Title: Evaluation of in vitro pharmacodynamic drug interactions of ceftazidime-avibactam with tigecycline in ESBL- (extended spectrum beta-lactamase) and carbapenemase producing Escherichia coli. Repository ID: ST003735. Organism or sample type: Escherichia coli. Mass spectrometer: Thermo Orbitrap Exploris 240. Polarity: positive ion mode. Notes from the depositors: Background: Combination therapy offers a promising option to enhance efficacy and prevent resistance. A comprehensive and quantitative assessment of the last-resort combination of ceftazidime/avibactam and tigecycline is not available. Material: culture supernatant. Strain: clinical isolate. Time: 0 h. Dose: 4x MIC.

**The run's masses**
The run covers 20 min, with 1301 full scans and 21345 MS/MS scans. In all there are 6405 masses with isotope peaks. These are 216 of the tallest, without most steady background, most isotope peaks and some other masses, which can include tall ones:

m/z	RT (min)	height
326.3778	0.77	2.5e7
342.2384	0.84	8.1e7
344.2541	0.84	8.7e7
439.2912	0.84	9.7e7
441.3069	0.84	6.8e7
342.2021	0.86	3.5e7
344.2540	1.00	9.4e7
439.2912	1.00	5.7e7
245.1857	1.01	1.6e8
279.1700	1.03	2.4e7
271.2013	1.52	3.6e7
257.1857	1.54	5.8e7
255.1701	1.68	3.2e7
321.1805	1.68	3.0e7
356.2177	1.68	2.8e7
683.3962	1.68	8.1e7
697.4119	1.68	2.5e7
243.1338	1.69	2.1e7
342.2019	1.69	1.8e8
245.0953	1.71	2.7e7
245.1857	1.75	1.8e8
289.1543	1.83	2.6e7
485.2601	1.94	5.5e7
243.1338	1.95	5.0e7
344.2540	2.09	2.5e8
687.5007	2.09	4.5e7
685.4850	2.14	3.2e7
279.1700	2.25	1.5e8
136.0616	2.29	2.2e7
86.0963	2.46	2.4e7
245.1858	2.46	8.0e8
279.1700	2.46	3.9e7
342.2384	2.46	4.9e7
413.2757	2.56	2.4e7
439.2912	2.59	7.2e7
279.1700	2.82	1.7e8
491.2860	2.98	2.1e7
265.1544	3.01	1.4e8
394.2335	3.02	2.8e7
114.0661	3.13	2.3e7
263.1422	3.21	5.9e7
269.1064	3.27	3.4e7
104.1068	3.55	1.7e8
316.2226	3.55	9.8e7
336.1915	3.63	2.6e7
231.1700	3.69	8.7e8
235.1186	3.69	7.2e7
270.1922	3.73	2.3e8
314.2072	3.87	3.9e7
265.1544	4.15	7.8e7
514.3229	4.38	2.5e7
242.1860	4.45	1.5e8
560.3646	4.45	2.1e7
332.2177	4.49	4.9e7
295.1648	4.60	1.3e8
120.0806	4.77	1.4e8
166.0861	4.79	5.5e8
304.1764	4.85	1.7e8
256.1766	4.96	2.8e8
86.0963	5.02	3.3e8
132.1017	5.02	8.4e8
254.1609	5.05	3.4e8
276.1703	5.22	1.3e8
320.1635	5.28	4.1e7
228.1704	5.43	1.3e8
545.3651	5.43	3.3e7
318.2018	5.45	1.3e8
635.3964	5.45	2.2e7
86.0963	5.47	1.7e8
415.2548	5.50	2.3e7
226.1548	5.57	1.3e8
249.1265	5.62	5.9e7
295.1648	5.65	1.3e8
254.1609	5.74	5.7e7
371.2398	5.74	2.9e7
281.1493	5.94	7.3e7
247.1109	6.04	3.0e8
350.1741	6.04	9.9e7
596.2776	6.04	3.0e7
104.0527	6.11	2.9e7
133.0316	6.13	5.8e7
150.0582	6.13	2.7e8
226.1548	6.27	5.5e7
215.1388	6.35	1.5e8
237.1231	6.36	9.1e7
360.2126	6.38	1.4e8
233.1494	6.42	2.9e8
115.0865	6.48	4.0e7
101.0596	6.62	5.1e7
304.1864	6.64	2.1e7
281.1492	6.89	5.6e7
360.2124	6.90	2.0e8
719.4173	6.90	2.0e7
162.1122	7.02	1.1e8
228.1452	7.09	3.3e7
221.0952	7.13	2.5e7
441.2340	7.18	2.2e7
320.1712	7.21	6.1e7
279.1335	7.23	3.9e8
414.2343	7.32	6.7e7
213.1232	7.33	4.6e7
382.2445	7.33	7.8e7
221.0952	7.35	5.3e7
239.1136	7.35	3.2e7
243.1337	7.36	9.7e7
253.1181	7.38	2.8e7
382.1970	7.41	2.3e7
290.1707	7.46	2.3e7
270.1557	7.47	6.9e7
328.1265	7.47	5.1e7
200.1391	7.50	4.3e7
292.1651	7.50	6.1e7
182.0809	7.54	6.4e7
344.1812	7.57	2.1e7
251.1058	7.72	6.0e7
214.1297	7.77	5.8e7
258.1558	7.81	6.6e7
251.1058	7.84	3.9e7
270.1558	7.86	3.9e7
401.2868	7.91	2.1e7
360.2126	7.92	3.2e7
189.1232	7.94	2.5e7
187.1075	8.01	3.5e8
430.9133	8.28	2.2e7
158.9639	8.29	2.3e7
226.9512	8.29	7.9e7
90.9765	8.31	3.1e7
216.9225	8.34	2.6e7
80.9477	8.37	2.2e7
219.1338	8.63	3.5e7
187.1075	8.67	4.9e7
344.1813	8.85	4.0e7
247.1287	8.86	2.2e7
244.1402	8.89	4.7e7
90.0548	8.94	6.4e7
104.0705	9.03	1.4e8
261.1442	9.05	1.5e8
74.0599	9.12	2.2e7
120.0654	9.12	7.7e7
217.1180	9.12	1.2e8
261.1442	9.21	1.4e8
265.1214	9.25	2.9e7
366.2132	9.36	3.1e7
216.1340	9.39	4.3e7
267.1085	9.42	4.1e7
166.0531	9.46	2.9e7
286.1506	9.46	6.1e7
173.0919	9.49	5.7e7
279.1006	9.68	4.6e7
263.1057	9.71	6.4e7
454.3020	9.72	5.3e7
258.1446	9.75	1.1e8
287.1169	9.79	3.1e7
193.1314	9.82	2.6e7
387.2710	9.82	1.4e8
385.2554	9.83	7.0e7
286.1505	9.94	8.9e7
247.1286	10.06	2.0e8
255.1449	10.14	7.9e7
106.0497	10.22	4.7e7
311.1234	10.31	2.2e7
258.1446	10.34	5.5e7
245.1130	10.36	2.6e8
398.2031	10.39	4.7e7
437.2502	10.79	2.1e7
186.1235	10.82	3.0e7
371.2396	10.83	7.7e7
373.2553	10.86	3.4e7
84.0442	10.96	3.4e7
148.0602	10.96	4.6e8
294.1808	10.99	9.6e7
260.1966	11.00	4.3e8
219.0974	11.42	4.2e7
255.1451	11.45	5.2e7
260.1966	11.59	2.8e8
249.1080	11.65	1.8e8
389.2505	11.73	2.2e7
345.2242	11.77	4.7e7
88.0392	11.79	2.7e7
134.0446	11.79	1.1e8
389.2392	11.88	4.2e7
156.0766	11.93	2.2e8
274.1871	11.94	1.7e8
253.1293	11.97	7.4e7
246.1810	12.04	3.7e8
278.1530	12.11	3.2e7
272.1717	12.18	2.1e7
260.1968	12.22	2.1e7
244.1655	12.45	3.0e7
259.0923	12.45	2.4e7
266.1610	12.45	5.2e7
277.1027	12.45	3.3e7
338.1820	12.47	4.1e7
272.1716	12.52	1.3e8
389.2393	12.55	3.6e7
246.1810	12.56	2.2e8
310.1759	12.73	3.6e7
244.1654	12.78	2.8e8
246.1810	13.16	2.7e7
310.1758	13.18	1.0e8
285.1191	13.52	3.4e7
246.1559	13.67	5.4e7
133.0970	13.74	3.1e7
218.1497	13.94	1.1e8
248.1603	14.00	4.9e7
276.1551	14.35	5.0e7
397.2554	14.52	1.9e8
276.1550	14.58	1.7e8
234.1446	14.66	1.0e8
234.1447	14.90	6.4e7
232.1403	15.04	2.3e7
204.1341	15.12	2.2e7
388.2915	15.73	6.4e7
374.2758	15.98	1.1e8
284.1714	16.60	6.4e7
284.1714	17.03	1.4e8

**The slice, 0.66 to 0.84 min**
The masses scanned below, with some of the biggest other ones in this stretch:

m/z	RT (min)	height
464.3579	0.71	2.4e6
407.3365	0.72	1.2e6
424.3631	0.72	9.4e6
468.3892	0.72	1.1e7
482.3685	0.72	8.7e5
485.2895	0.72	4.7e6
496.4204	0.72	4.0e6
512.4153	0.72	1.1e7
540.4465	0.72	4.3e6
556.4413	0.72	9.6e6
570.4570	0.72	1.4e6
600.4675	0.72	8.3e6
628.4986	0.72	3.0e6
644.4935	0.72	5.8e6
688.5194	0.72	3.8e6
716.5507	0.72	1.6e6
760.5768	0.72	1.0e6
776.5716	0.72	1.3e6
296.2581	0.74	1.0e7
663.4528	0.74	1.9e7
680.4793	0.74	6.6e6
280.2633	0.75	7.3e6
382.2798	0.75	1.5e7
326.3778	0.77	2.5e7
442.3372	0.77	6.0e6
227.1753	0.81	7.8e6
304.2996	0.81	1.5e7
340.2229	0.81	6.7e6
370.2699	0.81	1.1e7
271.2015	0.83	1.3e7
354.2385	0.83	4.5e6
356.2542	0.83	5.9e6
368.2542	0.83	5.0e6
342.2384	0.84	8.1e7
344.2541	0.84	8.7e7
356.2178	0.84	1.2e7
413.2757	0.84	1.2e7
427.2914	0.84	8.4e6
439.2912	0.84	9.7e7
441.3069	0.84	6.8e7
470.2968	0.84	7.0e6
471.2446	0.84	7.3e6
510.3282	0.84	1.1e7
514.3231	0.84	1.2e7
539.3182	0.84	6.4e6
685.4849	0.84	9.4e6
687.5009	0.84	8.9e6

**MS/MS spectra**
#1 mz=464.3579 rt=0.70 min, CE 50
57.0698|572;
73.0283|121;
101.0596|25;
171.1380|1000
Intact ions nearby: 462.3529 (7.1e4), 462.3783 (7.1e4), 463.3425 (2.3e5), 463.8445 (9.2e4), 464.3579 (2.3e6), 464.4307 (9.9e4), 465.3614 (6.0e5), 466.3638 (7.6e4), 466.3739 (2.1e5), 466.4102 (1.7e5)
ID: Composition C24H50NO7+; not identified further. Class: Fatty Acyls.
Peak formulas, by exact mass: m/z 57.0698 C4H9+; m/z 73.0283 C3H5O2+; m/z 171.1380 C10H19O2+

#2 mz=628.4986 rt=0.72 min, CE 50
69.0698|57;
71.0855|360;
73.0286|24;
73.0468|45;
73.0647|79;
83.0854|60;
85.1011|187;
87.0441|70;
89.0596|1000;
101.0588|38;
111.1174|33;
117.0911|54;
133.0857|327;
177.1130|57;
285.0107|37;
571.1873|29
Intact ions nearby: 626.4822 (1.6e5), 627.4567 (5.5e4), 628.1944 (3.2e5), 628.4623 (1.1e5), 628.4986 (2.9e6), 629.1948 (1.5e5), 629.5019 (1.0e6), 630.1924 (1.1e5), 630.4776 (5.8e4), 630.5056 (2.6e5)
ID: Level 3: related to the [M+NH4]+ ion of Polidocanol, CCCCCCCCCCCCOCCOCCOCCOCCOCCOCCOCCOCCOCCO, with +C2H4 (+28.0313 Da). (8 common, 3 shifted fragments) Formula C32H66O10, [M+NH4]+. Suggests C2H4 more (chain two carbons longer, or two methyls). Treat the relationship as a lead only.
Peak formulas, by exact mass: m/z 69.0698 C5H9+; m/z 71.0855 C5H11+; m/z 73.0647 C4H9O+; m/z 83.0854 C6H11+; m/z 85.1011 C6H13+; m/z 87.0441 C4H7O2+; m/z 89.0596 C4H9O2+; m/z 111.1174 C8H15+; m/z 117.0911 C6H13O2+; m/z 133.0857 C6H13O3+

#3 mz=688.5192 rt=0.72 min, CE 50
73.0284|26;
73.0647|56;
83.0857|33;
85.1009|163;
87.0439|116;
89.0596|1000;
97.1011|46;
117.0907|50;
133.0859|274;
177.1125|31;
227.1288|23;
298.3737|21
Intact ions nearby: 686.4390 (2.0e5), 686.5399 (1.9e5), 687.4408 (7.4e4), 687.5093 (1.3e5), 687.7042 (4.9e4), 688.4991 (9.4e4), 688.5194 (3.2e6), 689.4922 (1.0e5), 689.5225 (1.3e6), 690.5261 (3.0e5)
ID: Likely formula C34H70O12 ([M+NH4]+, ion C34H74NO12+). Class: Organooxygen compounds.
Peak formulas, by exact mass: m/z 73.0647 C4H9O+; m/z 85.1009 C6H13+; m/z 87.0439 C4H7O2+; m/z 89.0596 C4H9O2+; m/z 97.1011 C7H13+; m/z 117.0907 C6H13O2+; m/z 133.0859 C6H13O3+
Possible structures for C34H70O12 [M+NH4]+ (probability): CCCCCCCCCCCCOCCOCCOCCOCCOCCOCCOCCOCCOCCOCCOCCO: 46%; CCCCCCCCCCOCC(C)OCC(C)OCCOCCOCCOCCOCCOCCOCCOCCOCCO (in silico): 6%; something else: 48%

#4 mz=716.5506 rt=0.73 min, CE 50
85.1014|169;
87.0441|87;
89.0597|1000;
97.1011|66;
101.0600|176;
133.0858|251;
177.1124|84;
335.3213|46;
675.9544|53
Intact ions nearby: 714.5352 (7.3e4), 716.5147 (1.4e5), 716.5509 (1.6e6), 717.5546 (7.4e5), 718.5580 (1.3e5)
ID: Tentatively CCCCCCCCCCCCCCOCCOCCOCCOCCOCCOCCOCCOCCOCCOCCOCCO or a related isomer (C36H74O12, [M+NH4]+). Class: Organooxygen compounds.
Peak formulas, by exact mass: m/z 85.1014 C6H13+; m/z 87.0441 C4H7O2+; m/z 89.0597 C4H9O2+; m/z 97.1011 C7H13+; m/z 101.0600 C5H9O2+; m/z 133.0858 C6H13O3+; m/z 177.1124 C8H17O4+

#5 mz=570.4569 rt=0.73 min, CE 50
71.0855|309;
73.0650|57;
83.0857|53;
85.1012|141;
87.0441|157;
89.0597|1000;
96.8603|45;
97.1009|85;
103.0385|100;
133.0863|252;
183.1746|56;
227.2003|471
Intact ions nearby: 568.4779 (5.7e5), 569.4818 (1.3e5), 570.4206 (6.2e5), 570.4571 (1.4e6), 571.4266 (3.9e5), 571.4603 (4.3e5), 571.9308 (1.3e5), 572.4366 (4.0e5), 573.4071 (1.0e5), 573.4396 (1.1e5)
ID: Likely formula C29H60O9 ([M+NH4]+, ion C29H64NO9+). Class: Organooxygen compounds.
Peak formulas, by exact mass: m/z 71.0855 C5H11+; m/z 73.0650 C4H9O+; m/z 83.0857 C6H11+; m/z 85.1012 C6H13+; m/z 87.0441 C4H7O2+; m/z 89.0597 C4H9O2+; m/z 97.1009 C7H13+; m/z 103.0385 C4H7O3+; m/z 133.0863 C6H13O3+; m/z 183.1746 C12H23O+; m/z 227.2003 C14H27O2+

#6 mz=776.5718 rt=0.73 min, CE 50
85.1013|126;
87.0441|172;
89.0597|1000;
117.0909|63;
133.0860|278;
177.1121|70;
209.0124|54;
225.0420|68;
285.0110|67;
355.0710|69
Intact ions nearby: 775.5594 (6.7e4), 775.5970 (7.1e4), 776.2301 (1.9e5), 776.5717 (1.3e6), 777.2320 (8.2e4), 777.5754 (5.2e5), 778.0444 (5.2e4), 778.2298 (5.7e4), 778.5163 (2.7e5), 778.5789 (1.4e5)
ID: Ion formula probably C38H82NO14+. Class: Organooxygen compounds.
Peak formulas, by exact mass: m/z 85.1013 C6H13+; m/z 87.0441 C4H7O2+; m/z 89.0597 C4H9O2+; m/z 117.0909 C6H13O2+; m/z 133.0860 C6H13O3+; m/z 177.1121 C8H17O4+
Possible structures for C38H78O14 [M+NH4]+ (probability): CCCCCCCCCCCCOCCOCCOCCOCCOCCOCCOCCOCCOCCOCCOCCOCCOCCO: 42%; something else: 58%

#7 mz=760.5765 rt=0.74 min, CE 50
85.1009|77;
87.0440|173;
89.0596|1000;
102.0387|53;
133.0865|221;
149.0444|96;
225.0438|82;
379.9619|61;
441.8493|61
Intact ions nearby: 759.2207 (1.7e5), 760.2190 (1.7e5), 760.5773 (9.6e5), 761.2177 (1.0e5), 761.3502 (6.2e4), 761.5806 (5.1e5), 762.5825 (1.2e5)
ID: Tentatively CCCCCCCCCCCCCCOCCOCCOCCOCCOCCOCCOCCOCCOCCOCCOCCOCCO or a related isomer (C38H78O13, [M+NH4]+). Class: Organooxygen compounds.
Peak formulas, by exact mass: m/z 85.1009 C6H13+; m/z 87.0440 C4H7O2+; m/z 89.0596 C4H9O2+; m/z 133.0865 C6H13O3+; m/z 149.0444 C5H9O5+

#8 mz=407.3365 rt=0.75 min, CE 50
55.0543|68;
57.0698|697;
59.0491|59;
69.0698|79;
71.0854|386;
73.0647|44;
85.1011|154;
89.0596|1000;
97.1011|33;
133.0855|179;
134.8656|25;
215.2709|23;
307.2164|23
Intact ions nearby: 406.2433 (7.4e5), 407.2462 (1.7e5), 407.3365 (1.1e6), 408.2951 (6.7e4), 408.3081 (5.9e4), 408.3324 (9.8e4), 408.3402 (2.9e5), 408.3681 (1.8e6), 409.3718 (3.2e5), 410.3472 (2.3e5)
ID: Likely formula C22H46O6 ([M+H]+, ion C22H47O6+). Class: Organooxygen compounds.
Peak formulas, by exact mass: m/z 55.0543 C4H7+; m/z 57.0698 C4H9+; m/z 59.0491 C3H7O+; m/z 69.0698 C5H9+; m/z 71.0854 C5H11+; m/z 73.0647 C4H9O+; m/z 85.1011 C6H13+

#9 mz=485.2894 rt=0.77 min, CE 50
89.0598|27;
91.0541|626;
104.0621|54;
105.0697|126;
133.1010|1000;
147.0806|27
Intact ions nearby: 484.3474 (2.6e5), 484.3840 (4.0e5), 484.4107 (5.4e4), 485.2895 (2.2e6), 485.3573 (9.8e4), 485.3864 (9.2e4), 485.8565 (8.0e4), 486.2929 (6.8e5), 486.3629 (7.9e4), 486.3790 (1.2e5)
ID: Likely CCCc1ccc(C2OC(C(O)CO)C3OC(c4ccc(CCC)cc4)OC(CCC)C3O2)cc1 (C29H40O6, [M+H]+). Class: Benzene and substituted derivatives.
Peak formulas, by exact mass: m/z 91.0541 C7H7+ benzyl/tropylium; m/z 105.0697 C8H9+; m/z 133.1010 C10H13+
Possible structures for C29H40O6 [M+H]+ (probability): CCCc1ccc(C2OC(C(O)CO)C3OC(c4ccc(CCC)cc4)OC(CCC)C3O2)cc1: 87%; something else: 13%

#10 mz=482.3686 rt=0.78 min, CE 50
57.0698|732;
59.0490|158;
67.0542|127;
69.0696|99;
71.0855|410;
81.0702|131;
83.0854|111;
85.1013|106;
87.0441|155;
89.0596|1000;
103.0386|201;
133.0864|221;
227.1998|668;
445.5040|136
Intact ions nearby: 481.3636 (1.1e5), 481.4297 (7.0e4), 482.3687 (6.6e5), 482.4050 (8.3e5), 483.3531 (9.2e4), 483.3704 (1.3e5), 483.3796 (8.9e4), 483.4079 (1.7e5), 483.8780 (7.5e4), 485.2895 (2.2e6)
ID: Likely formula C24H48O8 ([M+NH4]+, ion C24H52NO8+).
Peak formulas, by exact mass: m/z 57.0698 C4H9+; m/z 59.0490 C3H7O+; m/z 67.0542 C5H7+; m/z 69.0696 C5H9+; m/z 71.0855 C5H11+; m/z 81.0702 C6H9+; m/z 83.0854 C6H11+; m/z 85.1013 C6H13+; m/z 87.0441 C4H7O2+; m/z 89.0596 C4H9O2+; m/z 103.0386 C4H7O3+; m/z 133.0864 C6H13O3+; m/z 227.1998 C14H27O2+
Possible structures for C24H48O8 [M+NH4]+ (probability): 3,6,9,12,15,18-Hexaoxatriacontanoic acid, CCCCCCCCCCCCOCCOCCOCCOCCOCCOCC(=O)O: 24%; CCCCCCCCOCCOCCOCCOCCOCCOCC(=O)OC(C)(C)C: 7%; something else: 69%

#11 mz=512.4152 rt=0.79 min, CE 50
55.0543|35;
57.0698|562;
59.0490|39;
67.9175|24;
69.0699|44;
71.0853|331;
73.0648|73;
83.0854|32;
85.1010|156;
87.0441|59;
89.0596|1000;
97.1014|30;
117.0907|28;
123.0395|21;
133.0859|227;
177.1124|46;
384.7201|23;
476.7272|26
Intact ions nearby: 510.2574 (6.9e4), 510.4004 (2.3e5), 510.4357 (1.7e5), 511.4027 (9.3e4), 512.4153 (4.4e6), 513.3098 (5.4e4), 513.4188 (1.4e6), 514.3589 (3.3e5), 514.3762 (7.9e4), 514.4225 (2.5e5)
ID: Tentatively Dodecylheptaglycol, CCCCCCCCCCCCOCCOCCOCCOCCOCCOCCOCCO or a related isomer (C26H54O8, [M+NH4]+). Class: Organooxygen compounds.
Peak formulas, by exact mass: m/z 57.0698 C4H9+; m/z 69.0699 C5H9+; m/z 71.0853 C5H11+; m/z 73.0648 C4H9O+; m/z 85.1010 C6H13+; m/z 87.0441 C4H7O2+; m/z 89.0596 C4H9O2+; m/z 133.0859 C6H13O3+; m/z 177.1124 C8H17O4+

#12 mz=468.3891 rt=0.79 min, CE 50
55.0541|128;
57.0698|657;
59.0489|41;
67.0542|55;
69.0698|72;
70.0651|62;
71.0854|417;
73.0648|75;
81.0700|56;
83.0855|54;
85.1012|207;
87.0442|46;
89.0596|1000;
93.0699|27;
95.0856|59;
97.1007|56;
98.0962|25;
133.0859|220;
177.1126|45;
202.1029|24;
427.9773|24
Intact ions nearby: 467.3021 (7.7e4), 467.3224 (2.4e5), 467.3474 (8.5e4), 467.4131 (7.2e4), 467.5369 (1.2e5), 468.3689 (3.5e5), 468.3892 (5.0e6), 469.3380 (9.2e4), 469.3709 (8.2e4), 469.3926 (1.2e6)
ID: Tentatively Hexaethylene glycol monododecyl ether, CCCCCCCCCCCCOCCOCCOCCOCCOCCOCCO or a related isomer (C24H50O7, [M+NH4]+). Class: Organooxygen compounds.
Peak formulas, by exact mass: m/z 55.0541 C4H7+; m/z 57.0698 C4H9+; m/z 59.0489 C3H7O+; m/z 67.0542 C5H7+; m/z 69.0698 C5H9+; m/z 71.0854 C5H11+; m/z 73.0648 C4H9O+; m/z 81.0700 C6H9+; m/z 83.0855 C6H11+; m/z 85.1012 C6H13+; m/z 87.0442 C4H7O2+; m/z 95.0856 C7H11+; m/z 97.1007 C7H13+

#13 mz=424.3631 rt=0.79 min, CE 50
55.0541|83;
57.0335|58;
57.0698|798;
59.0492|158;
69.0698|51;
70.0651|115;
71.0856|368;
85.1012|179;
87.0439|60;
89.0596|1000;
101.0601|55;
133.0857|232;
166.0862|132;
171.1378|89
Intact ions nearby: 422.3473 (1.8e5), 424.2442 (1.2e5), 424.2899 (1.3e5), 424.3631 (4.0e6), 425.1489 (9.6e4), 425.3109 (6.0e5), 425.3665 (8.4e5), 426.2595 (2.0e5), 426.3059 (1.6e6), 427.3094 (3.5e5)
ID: Comes out with scan 8, and together they fit one molecule, C22H46O6, as [M+H]+ there and [M+NH4]+ here. Tentatively Laureth-5, CCCCCCCCCCCCOCCOCCOCCOCCOCCO or a related isomer (C22H46O6, [M+NH4]+). Class: Organooxygen compounds.
Peak formulas, by exact mass: m/z 55.0541 C4H7+; m/z 57.0335 C3H5O+; m/z 57.0698 C4H9+; m/z 59.0492 C3H7O+; m/z 69.0698 C5H9+; m/z 71.0856 C5H11+; m/z 85.1012 C6H13+; m/z 87.0439 C4H7O2+; m/z 101.0601 C5H9O2+; m/z 171.1378 C10H19O2+

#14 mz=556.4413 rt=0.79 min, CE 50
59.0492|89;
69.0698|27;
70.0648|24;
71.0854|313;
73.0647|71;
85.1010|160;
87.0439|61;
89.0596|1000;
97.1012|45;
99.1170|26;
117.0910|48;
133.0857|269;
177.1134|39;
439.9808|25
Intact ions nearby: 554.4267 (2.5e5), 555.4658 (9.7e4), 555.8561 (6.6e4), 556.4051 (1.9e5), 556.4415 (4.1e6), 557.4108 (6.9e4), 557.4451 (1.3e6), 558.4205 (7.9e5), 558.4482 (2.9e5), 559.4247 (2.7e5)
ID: Likely Octaethylene glycol monododecyl ether, CCCCCCCCCCCCOCCOCCOCCOCCOCCOCCOCCOCCO or a close isomer (C28H58O9, [M+NH4]+). Class: Organooxygen compounds.
Peak formulas, by exact mass: m/z 59.0492 C3H7O+; m/z 71.0854 C5H11+; m/z 73.0647 C4H9O+; m/z 85.1010 C6H13+; m/z 87.0439 C4H7O2+; m/z 89.0596 C4H9O2+; m/z 97.1012 C7H13+; m/z 117.0910 C6H13O2+; m/z 133.0857 C6H13O3+

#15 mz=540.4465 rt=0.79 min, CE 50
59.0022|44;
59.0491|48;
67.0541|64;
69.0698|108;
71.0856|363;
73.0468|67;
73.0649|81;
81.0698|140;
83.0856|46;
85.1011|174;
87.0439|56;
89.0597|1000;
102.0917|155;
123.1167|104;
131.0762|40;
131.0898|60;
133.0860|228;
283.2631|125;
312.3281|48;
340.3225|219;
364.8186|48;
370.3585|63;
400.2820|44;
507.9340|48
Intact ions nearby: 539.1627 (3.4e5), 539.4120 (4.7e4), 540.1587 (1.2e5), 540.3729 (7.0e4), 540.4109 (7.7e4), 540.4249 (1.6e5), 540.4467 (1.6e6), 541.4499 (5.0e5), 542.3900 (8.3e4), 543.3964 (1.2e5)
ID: Tentatively CCCCCCCCCCCCCCOCCOCCOCCOCCOCCOCCOCCO or a related isomer (C28H58O8, [M+NH4]+).
Peak formulas, by exact mass: m/z 59.0491 C3H7O+; m/z 67.0541 C5H7+; m/z 69.0698 C5H9+; m/z 71.0856 C5H11+; m/z 73.0649 C4H9O+; m/z 81.0698 C6H9+; m/z 83.0856 C6H11+; m/z 85.1011 C6H13+; m/z 87.0439 C4H7O2+; m/z 123.1167 C9H15+; m/z 283.2631 C18H35O2+

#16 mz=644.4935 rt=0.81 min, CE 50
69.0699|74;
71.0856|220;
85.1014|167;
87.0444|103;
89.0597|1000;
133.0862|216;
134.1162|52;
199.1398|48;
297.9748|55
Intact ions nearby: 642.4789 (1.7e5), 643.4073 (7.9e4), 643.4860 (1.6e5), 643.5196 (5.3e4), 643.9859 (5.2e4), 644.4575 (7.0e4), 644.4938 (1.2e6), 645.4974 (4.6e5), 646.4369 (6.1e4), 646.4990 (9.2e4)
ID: Tentatively CCCCCCCCCCCCOCCOCCOCCOCCOCCOCCOCCOCCOCCOCCO or a related isomer (C32H66O11, [M+NH4]+). Class: Organooxygen compounds.
Peak formulas, by exact mass: m/z 69.0699 C5H9+; m/z 71.0856 C5H11+; m/z 85.1014 C6H13+; m/z 87.0444 C4H7O2+; m/z 89.0597 C4H9O2+; m/z 133.0862 C6H13O3+

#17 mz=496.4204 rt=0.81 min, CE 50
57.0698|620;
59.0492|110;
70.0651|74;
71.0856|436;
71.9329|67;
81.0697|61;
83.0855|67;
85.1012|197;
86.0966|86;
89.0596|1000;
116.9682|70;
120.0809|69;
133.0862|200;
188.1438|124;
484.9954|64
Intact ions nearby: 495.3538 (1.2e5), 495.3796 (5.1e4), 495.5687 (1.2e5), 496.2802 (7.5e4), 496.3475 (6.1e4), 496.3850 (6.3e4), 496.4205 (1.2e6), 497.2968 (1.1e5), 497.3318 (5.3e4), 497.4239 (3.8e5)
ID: Tentatively 3,6,9,12,15,18-Hexaoxadotriacontan-1-ol, CCCCCCCCCCCCCCOCCOCCOCCOCCOCCOCCO or a related isomer (C26H54O7, [M+NH4]+). Class: Organooxygen compounds.
Peak formulas, by exact mass: m/z 57.0698 C4H9+; m/z 59.0492 C3H7O+; m/z 71.0856 C5H11+; m/z 81.0697 C6H9+; m/z 83.0855 C6H11+; m/z 85.1012 C6H13+; m/z 188.1438 C13H18N+

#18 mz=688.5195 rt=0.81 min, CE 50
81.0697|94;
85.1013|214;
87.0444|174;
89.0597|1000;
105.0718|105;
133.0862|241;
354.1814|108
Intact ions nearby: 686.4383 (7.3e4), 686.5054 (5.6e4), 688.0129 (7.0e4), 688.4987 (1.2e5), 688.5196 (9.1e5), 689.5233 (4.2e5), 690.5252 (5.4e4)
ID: Tentatively CCCCCCCCCCCCOCCOCCOCCOCCOCCOCCOCCOCCOCCOCCOCCO or a related isomer (C34H70O12, [M+NH4]+). Class: Organooxygen compounds.
Peak formulas, by exact mass: m/z 81.0697 C6H9+; m/z 85.1013 C6H13+; m/z 87.0444 C4H7O2+; m/z 89.0597 C4H9O2+; m/z 133.0862 C6H13O3+

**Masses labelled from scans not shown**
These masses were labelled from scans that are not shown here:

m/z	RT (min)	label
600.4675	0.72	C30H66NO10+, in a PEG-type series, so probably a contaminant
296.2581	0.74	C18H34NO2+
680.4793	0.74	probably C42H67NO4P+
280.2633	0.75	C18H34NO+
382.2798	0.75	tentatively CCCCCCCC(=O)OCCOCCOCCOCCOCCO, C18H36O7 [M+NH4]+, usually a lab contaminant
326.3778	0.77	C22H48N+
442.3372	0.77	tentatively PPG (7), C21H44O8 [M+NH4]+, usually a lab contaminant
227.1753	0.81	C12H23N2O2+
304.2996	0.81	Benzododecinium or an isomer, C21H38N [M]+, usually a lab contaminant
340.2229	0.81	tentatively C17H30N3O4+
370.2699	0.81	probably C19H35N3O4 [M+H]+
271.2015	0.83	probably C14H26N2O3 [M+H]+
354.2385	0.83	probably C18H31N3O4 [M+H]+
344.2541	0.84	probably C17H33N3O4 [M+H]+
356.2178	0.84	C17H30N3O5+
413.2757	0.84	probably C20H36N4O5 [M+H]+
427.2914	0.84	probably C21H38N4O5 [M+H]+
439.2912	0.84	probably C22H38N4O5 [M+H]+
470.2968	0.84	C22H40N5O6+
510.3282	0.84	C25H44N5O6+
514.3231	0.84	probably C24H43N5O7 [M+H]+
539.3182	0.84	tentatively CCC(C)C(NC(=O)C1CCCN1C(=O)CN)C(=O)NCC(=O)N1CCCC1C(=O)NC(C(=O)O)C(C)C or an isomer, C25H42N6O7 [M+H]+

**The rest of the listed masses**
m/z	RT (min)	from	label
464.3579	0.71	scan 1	C24H50NO7+
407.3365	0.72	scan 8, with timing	probably [M+H]+ of the molecule that gives 424.3631 (tentatively Laureth-5 or an isomer), usually a lab contaminant
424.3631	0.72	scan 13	tentatively Laureth-5 or an isomer, C22H46O6 [M+NH4]+, usually a lab contaminant
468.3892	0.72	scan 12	tentatively Hexaethylene glycol monododecyl ether or an isomer, C24H50O7 [M+NH4]+, usually a lab contaminant
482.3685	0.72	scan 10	probably C24H48O8 [M+NH4]+
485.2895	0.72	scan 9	likely CCCc1ccc(C2OC(C(O)CO)C3OC(c4ccc(CCC)cc4)OC(CCC)C3O2)cc1, C29H40O6 [M+H]+
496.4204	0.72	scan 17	tentatively 3,6,9,12,15,18-Hexaoxadotriacontan-1-ol or an isomer, C26H54O7 [M+NH4]+, usually a lab contaminant
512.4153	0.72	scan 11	tentatively Dodecylheptaglycol or an isomer, C26H54O8 [M+NH4]+, usually a lab contaminant
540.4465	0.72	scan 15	tentatively CCCCCCCCCCCCCCOCCOCCOCCOCCOCCOCCOCCO or an isomer, C28H58O8 [M+NH4]+, usually a lab contaminant
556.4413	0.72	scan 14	likely Octaethylene glycol monododecyl ether or an isomer, C28H58O9 [M+NH4]+, usually a lab contaminant
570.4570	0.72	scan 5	probably C29H60O9 [M+NH4]+
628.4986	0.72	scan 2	probably C32H66O10 [M+NH4]+, in a PEG-type series, so probably a contaminant
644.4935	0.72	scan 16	tentatively CCCCCCCCCCCCOCCOCCOCCOCCOCCOCCOCCOCCOCCOCCO or an isomer, C32H66O11 [M+NH4]+, usually a lab contaminant
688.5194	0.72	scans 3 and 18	tentatively CCCCCCCCCCCCOCCOCCOCCOCCOCCOCCOCCOCCOCCOCCOCCO or an isomer, C34H70O12 [M+NH4]+, usually a lab contaminant
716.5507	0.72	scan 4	tentatively CCCCCCCCCCCCCCOCCOCCOCCOCCOCCOCCOCCOCCOCCOCCOCCO or an isomer, C36H74O12 [M+NH4]+, usually a lab contaminant
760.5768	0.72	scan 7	tentatively CCCCCCCCCCCCCCOCCOCCOCCOCCOCCOCCOCCOCCOCCOCCOCCOCCO or an isomer, C38H78O13 [M+NH4]+, usually a lab contaminant
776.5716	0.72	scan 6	tentatively C38H82NO14+
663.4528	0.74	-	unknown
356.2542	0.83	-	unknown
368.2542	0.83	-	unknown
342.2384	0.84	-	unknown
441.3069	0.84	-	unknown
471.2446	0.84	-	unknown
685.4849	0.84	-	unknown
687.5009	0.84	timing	probably [2M+H]+ of the molecule that gives 344.2541 (C17H33N3O4)

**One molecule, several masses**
- At 0.72 min, 2 masses probably come from one molecule, tentatively Laureth-5 or an isomer (C22H46O6), usually a lab contaminant: 424.3631 [M+NH4]+ and 407.3365 [M+H]+.
- At 0.84 min, 2 masses probably come from one molecule, C17H33N3O4: 344.2541 [M+H]+ and 687.5009 [2M+H]+.